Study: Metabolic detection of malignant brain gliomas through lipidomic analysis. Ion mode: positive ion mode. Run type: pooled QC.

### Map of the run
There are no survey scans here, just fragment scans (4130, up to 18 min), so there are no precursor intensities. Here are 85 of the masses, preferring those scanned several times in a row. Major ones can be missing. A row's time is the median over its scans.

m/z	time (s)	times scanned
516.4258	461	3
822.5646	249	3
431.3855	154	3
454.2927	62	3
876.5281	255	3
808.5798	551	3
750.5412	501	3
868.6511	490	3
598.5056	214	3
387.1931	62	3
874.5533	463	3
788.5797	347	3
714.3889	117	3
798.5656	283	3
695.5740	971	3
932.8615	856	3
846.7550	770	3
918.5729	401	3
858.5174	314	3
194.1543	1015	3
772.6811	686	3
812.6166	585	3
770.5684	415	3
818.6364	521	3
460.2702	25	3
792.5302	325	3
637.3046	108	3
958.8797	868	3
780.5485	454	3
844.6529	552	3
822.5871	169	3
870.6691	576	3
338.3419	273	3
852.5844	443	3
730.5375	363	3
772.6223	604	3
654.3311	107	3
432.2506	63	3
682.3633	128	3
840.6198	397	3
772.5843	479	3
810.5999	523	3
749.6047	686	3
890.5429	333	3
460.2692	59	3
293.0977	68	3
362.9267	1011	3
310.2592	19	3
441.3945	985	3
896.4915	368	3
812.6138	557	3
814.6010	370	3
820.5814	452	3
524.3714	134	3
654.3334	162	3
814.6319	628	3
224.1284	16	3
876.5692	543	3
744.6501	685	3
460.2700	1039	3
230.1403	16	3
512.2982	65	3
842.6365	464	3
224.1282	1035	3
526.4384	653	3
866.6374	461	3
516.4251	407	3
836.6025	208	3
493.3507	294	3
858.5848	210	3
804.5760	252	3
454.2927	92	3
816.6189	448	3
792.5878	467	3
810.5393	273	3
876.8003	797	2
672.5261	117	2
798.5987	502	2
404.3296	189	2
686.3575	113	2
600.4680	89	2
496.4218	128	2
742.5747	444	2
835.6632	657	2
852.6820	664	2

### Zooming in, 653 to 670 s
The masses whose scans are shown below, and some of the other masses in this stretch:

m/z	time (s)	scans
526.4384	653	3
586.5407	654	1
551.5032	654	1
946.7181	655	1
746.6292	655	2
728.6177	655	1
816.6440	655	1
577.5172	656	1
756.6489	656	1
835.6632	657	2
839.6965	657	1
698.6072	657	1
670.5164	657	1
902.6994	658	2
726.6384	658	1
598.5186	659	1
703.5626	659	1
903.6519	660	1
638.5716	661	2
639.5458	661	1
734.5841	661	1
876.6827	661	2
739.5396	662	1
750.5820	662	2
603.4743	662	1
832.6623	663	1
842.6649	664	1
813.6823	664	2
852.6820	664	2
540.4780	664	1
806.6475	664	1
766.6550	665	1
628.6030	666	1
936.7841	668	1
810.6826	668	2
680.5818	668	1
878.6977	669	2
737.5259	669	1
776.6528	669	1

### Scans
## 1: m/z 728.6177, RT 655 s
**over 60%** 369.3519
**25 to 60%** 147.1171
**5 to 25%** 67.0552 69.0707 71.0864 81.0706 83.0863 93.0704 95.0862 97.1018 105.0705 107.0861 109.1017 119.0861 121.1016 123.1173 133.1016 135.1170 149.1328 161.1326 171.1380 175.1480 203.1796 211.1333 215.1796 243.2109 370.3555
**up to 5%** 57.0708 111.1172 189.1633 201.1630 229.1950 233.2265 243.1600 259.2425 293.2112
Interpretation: Likely formula C46H78O5 ([M+NH4]+, ion C46H82NO5+). Confidence 0.77. Class: Steroids and steroid derivatives.
Annotated peaks:
- 369.3519: C27H45+
- 243.2109: C18H27+
- 215.1796: C16H23+
- 211.1333: C12H19O3+
- 203.1796: C15H23+
- 175.1480: C13H19+
- 171.1380: C10H19O2+
- 161.1326: C12H17+
- 149.1328: C11H17+
- 147.1171: C11H15+
- 135.1170: C10H15+
- 133.1016: C10H13+
- 123.1173: C9H15+
- 121.1016: C9H13+
- 119.0861: C9H11+
- 111.1172: C8H15+
- 109.1017: C8H13+
- 107.0861: C8H11+
- 105.0705: C8H9+
- 97.1018: C7H13+
- 95.0862: C7H11+
- 93.0704: C7H9+
- 83.0863: C6H11+
- 81.0706: C6H9+
- 71.0864: C5H11+
- 69.0707: C5H9+
- 67.0552: C5H7+

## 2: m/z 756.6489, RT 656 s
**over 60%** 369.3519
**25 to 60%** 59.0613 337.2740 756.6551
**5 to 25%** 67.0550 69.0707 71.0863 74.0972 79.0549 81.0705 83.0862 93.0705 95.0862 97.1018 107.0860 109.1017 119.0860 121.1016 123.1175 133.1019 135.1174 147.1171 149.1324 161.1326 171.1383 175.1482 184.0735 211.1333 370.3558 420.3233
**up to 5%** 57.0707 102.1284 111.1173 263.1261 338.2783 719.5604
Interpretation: Low-mass fragments fit 161.1326 C12H17+, 149.1324 C11H17+, 147.1171 C11H15+, 135.1174 C10H15+, 133.1019 C10H13+, 123.1175 C9H15+, 121.1016 C9H13+, 119.0860 C9H11+, 109.1017 C8H13+, 107.0860 C8H11+, 97.1018 C7H13+, 95.0862 C7H11+, 93.0705 C7H9+, 83.0862 C6H11+, 81.0705 C6H9+, 79.0549 C6H7+, 74.0972 C4H12N+, 71.0863 C5H11+, 69.0707 C5H9+, 67.0550 C5H7+, 59.0613 C2H7N2+.

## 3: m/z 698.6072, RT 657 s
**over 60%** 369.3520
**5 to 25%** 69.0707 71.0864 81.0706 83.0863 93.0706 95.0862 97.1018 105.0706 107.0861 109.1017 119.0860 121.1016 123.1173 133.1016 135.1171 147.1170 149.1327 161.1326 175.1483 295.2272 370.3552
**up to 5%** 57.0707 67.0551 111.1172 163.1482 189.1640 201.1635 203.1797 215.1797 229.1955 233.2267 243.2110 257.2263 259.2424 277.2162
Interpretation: Likely formula C45H76O4 ([M+NH4]+, ion C45H80NO4+). Confidence 0.80.
Annotated peaks:
- 369.3520: C27H45+
- 295.2272: C18H31O3+
- 243.2110: C18H27+
- 215.1797: C16H23+
- 189.1640: C14H21+
- 175.1483: C13H19+
- 161.1326: C12H17+
- 149.1327: C11H17+
- 147.1170: C11H15+
- 135.1171: C10H15+
- 133.1016: C10H13+
- 123.1173: C9H15+
- 121.1016: C9H13+
- 119.0860: C9H11+
- 109.1017: C8H13+
- 107.0861: C8H11+
- 105.0706: C8H9+
- 97.1018: C7H13+
- 95.0862: C7H11+
- 93.0706: C7H9+
- 83.0863: C6H11+
- 81.0706: C6H9+
- 71.0864: C5H11+
- 69.0707: C5H9+
- 67.0551: C5H7+

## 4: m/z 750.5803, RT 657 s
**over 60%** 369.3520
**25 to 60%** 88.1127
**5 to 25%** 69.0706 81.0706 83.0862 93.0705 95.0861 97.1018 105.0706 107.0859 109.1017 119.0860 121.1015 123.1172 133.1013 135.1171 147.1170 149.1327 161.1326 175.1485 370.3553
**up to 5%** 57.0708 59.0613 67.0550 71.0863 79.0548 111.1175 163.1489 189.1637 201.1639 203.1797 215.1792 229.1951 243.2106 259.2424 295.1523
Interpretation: Tentative formulas, best first: C51H76NO3+ 0.12. Low-mass fragments fit 161.1326 C12H17+, 149.1327 C11H17+, 147.1170 C11H15+, 135.1171 C10H15+, 133.1013 C10H13+, 123.1172 C9H15+, 121.1015 C9H13+, 119.0860 C9H11+, 109.1017 C8H13+, 107.0859 C8H11+, 105.0706 C8H9+, 97.1018 C7H13+, 95.0861 C7H11+, 93.0705 C7H9+, 88.1127 C5H14N+, 83.0862 C6H11+, 81.0706 C6H9+, 69.0706 C5H9+.

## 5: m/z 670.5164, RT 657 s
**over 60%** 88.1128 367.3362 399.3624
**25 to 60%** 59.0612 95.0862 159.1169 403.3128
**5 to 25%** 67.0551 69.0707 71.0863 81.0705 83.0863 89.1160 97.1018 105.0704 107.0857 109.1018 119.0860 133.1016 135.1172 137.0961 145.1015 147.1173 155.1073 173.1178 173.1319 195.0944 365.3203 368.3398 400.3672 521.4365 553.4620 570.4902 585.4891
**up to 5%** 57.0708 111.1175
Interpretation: Low-mass fragments fit 159.1169 C12H15+, 147.1173 C11H15+, 145.1015 C11H13+, 135.1172 C10H15+, 133.1016 C10H13+, 119.0860 C9H11+, 109.1018 C8H13+, 107.0857 C8H11+, 105.0704 C8H9+, 97.1018 C7H13+, 95.0862 C7H11+, 88.1128 C5H14N+, 83.0863 C6H11+, 81.0705 C6H9+, 71.0863 C5H11+, 69.0707 C5H9+, 67.0551 C5H7+, 59.0612 C2H7N2+.

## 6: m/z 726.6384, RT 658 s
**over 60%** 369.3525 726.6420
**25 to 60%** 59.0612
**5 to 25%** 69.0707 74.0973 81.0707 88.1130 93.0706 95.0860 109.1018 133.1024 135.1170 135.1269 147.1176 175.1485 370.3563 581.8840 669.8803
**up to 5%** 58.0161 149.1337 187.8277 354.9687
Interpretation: Likely the lipid CE 20:2;O2 (C47H80O4, [M+NH4]+). A better scan would help confirm this. Confidence 0.76.
Annotated peaks:
- 726.6420: C47H84NO4+ (precursor)
- 369.3525: C27H45+
- 175.1485: C13H19+
- 149.1337: C11H17+
- 147.1176: C11H15+
- 135.1170: C10H15+
- 133.1024: C10H13+
- 109.1018: C8H13+
- 95.0860: C7H11+
- 93.0706: C7H9+
- 81.0707: C6H9+
- 69.0707: C5H9+

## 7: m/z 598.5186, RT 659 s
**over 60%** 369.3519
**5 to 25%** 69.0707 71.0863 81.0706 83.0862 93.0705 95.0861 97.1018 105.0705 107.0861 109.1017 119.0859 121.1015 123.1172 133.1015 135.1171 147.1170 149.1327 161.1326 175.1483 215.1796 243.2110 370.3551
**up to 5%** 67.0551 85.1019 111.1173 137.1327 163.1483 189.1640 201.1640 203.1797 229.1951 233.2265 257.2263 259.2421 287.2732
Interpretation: Tentatively the lipid CE 12:2;O (C39H64O3, [M+NH4]+). Confidence 0.53.
Annotated peaks:
- 369.3519: C27H45+
- 243.2110: C18H27+
- 215.1796: C16H23+
- 189.1640: C14H21+
- 175.1483: C13H19+
- 161.1326: C12H17+
- 149.1327: C11H17+
- 147.1170: C11H15+
- 135.1171: C10H15+
- 133.1015: C10H13+
- 123.1172: C9H15+
- 121.1015: C9H13+
- 119.0859: C9H11+
- 109.1017: C8H13+
- 107.0861: C8H11+
- 105.0705: C8H9+
- 97.1018: C7H13+
- 95.0861: C7H11+
- 93.0705: C7H9+
- 83.0862: C6H11+
- 81.0706: C6H9+
- 71.0863: C5H11+
- 69.0707: C5H9+
- 67.0551: C5H7+

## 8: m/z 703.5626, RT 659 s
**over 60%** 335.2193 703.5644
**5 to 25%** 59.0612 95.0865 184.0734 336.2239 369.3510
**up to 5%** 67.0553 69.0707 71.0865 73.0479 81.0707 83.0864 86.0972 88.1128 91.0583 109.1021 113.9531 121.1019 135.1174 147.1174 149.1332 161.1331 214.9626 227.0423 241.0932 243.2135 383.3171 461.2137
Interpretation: Appears at about the same time as scan 3, and the two masses fit one molecule, C45H76O4, as [M+NH4]+ there and [M+Na]+ here. The ion is then C45H76NaO4+.
Annotated peaks:
- 703.5644: C45H76NaO4+ (precursor)
- 335.2193: C18H32NaO4+
- 95.0865: C7H11+
- 81.0707: C6H9+

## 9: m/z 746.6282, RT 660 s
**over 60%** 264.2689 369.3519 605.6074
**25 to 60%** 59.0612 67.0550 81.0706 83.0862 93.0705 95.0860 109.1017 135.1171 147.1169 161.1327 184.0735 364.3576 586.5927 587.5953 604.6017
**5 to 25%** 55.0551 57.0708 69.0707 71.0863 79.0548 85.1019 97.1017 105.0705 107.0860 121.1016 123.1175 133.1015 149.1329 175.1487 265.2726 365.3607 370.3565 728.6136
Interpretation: Best ion formula, uncertain: C42H86N2O6P+. The selected precursor is its M+1 isotope peak. Confidence 0.62.

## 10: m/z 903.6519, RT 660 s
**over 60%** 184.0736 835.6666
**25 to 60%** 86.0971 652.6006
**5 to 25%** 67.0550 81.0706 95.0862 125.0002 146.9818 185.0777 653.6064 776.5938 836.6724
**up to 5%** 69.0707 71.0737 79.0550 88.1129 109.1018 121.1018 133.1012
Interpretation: Low-mass fragments fit 95.0862 C7H11+, 86.0971 C5H12N+, 81.0706 C6H9+, 67.0550 C5H7+.

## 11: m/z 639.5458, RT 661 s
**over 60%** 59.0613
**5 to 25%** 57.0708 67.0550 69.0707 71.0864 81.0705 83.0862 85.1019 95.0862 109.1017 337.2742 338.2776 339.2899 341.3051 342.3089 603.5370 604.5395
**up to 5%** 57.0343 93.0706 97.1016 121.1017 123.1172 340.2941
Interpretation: Low-mass fragments fit 109.1017 C8H13+, 95.0862 C7H11+, 85.1019 C6H13+, 83.0862 C6H11+, 81.0705 C6H9+, 71.0864 C5H11+, 69.0707 C5H9+, 67.0550 C5H7+, 59.0613 C2H7N2+, 57.0708 C4H9+.

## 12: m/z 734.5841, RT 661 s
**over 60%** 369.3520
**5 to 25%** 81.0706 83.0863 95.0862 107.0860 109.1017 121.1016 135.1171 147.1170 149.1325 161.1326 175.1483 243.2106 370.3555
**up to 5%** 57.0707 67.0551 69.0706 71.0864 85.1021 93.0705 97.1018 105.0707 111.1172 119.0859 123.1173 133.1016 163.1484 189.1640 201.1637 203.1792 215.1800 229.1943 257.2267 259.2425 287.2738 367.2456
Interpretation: Low-mass fragments fit 161.1326 C12H17+, 149.1325 C11H17+, 147.1170 C11H15+, 135.1171 C10H15+, 121.1016 C9H13+, 109.1017 C8H13+, 107.0860 C8H11+, 95.0862 C7H11+, 83.0863 C6H11+, 81.0706 C6H9+.

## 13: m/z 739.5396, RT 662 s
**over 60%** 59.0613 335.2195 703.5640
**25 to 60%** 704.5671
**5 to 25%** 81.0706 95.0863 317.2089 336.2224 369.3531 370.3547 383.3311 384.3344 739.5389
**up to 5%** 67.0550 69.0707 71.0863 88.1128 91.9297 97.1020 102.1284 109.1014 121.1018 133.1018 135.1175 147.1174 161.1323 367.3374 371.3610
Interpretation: Precursor loses HCl to 703.5640. Low-mass fragments fit 95.0863 C7H11+, 81.0706 C6H9+, 59.0613 C2H7N2+.

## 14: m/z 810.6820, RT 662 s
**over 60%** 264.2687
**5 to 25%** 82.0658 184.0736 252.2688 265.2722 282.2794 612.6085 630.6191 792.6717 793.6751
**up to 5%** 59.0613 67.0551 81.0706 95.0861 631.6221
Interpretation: Lipid: HexCer 18:1;O2/24:1 (C48H91NO8, [M+H]+). Double-bond positions are not determined.
Annotated peaks:
- 792.6717: C48H90NO7+ (loss of H2O)
- 630.6191: C42H80NO2+
- 612.6085: C42H78NO+
- 282.2794: C18H36NO+
- 264.2687: C18H34N+
- 252.2688: C17H34N+
- 82.0658: C5H8N+

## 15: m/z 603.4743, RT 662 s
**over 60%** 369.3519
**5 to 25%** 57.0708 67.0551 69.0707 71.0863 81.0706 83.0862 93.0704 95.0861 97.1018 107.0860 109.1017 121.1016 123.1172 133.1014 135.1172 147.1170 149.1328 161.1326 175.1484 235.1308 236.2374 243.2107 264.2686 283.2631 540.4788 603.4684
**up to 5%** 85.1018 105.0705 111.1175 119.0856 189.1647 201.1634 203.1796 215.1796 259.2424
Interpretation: Comes out with scan 7, and the two masses fit one molecule, C39H64O3, as [M+NH4]+ there and [M+Na]+ here. From this scan alone: Tentative formulas, best first: C36H63N2O5+ 0.15. Low-mass fragments fit 161.1326 C12H17+, 149.1328 C11H17+, 147.1170 C11H15+, 135.1172 C10H15+, 133.1014 C10H13+, 123.1172 C9H15+, 121.1016 C9H13+, 109.1017 C8H13+, 107.0860 C8H11+, 97.1018 C7H13+, 95.0861 C7H11+, 93.0704 C7H9+, 83.0862 C6H11+, 81.0706 C6H9+, 71.0863 C5H11+, 69.0707 C5H9+, 67.0551 C5H7+, 57.0708 C4H9+.

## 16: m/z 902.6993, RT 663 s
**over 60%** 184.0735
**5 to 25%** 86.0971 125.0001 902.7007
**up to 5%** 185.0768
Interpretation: Likely formula C54H96NO7P ([M+H]+, ion C54H97NO7P+). Confidence 0.85.
Annotated peaks:
- 902.7007: C54H97NO7P+ (precursor)
- 184.0735: C5H15NO4P+
- 125.0001: C2H6O4P+
- 86.0971: C5H12N+

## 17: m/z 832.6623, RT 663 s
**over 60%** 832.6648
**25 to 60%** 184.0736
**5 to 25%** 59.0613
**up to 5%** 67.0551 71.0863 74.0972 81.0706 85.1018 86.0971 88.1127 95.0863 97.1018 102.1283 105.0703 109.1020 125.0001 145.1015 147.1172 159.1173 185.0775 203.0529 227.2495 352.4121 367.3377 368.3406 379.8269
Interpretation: Comes out with scan 14, and together they fit one molecule, C48H91NO8, as [M+H]+ there and [M+Na]+ here. From this scan alone: Low-mass fragments fit 145.1015 C11H13+, 88.1127 C5H14N+, 86.0971 C5H12N+, 81.0706 C6H9+, 59.0613 C2H7N2+.

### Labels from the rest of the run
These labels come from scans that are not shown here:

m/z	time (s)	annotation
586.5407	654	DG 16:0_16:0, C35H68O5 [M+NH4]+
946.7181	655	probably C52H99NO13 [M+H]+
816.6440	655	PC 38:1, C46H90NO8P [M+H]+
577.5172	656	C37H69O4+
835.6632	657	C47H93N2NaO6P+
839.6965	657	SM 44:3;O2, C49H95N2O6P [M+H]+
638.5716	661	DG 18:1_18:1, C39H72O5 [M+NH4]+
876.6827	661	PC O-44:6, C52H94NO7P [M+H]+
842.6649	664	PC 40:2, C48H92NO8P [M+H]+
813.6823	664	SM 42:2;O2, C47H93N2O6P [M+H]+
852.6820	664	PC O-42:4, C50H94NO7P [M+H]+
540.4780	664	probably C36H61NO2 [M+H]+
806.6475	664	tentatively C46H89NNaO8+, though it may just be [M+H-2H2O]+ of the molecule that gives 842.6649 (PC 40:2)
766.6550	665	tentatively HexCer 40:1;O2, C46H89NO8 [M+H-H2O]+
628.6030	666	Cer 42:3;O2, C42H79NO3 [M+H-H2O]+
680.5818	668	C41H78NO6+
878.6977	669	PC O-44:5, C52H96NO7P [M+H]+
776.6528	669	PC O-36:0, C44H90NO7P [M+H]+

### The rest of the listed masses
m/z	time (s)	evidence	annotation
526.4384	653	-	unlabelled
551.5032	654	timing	probably [M+H-H2O]+ of the molecule that gives 586.5407 (DG 16:0_16:0)
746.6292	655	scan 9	perhaps an isotope peak of C42H86N2O6P+
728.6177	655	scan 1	probably C46H78O5 [M+NH4]+
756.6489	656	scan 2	unlabelled
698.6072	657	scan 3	probably C45H76O4 [M+NH4]+
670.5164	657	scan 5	unlabelled
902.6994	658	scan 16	probably C54H96NO7P [M+H]+
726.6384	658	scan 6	likely CE 20:2;O2, C47H80O4 [M+NH4]+
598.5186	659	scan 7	tentatively CE 12:2;O, C39H64O3 [M+NH4]+
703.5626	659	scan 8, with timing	probably [M+Na]+ of the molecule that gives 698.6072 (C45H76O4)
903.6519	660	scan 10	unlabelled
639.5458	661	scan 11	unlabelled
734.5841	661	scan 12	unlabelled
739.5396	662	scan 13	unlabelled
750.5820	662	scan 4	unlabelled
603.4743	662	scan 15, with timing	probably [M+Na]+ of the molecule that gives 598.5186 (tentatively CE 12:2;O)
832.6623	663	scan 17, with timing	probably [M+Na]+ of the molecule that gives 810.6826 (HexCer 18:1;O2/24:1)
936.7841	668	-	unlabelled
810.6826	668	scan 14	HexCer 18:1;O2/24:1, C48H91NO8 [M+H]+
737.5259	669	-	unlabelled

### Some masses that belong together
- At 654 s, 2 masses probably come from one molecule, DG 16:0_16:0 (C35H68O5): 586.5407 [M+NH4]+ and 551.5032 [M+H-H2O]+.
- At 657 s, 2 masses probably come from one molecule, C45H76O4: 698.6072 [M+NH4]+ and 703.5626 [M+Na]+.
- At 659 s, 2 masses probably come from one molecule, tentatively CE 12:2;O (C39H64O3): 598.5186 [M+NH4]+ and 603.4743 [M+Na]+.
- At 668 s, 2 masses probably come from one molecule, HexCer 18:1;O2/24:1 (C48H91NO8): 810.6826 [M+H]+ and 832.6623 [M+Na]+.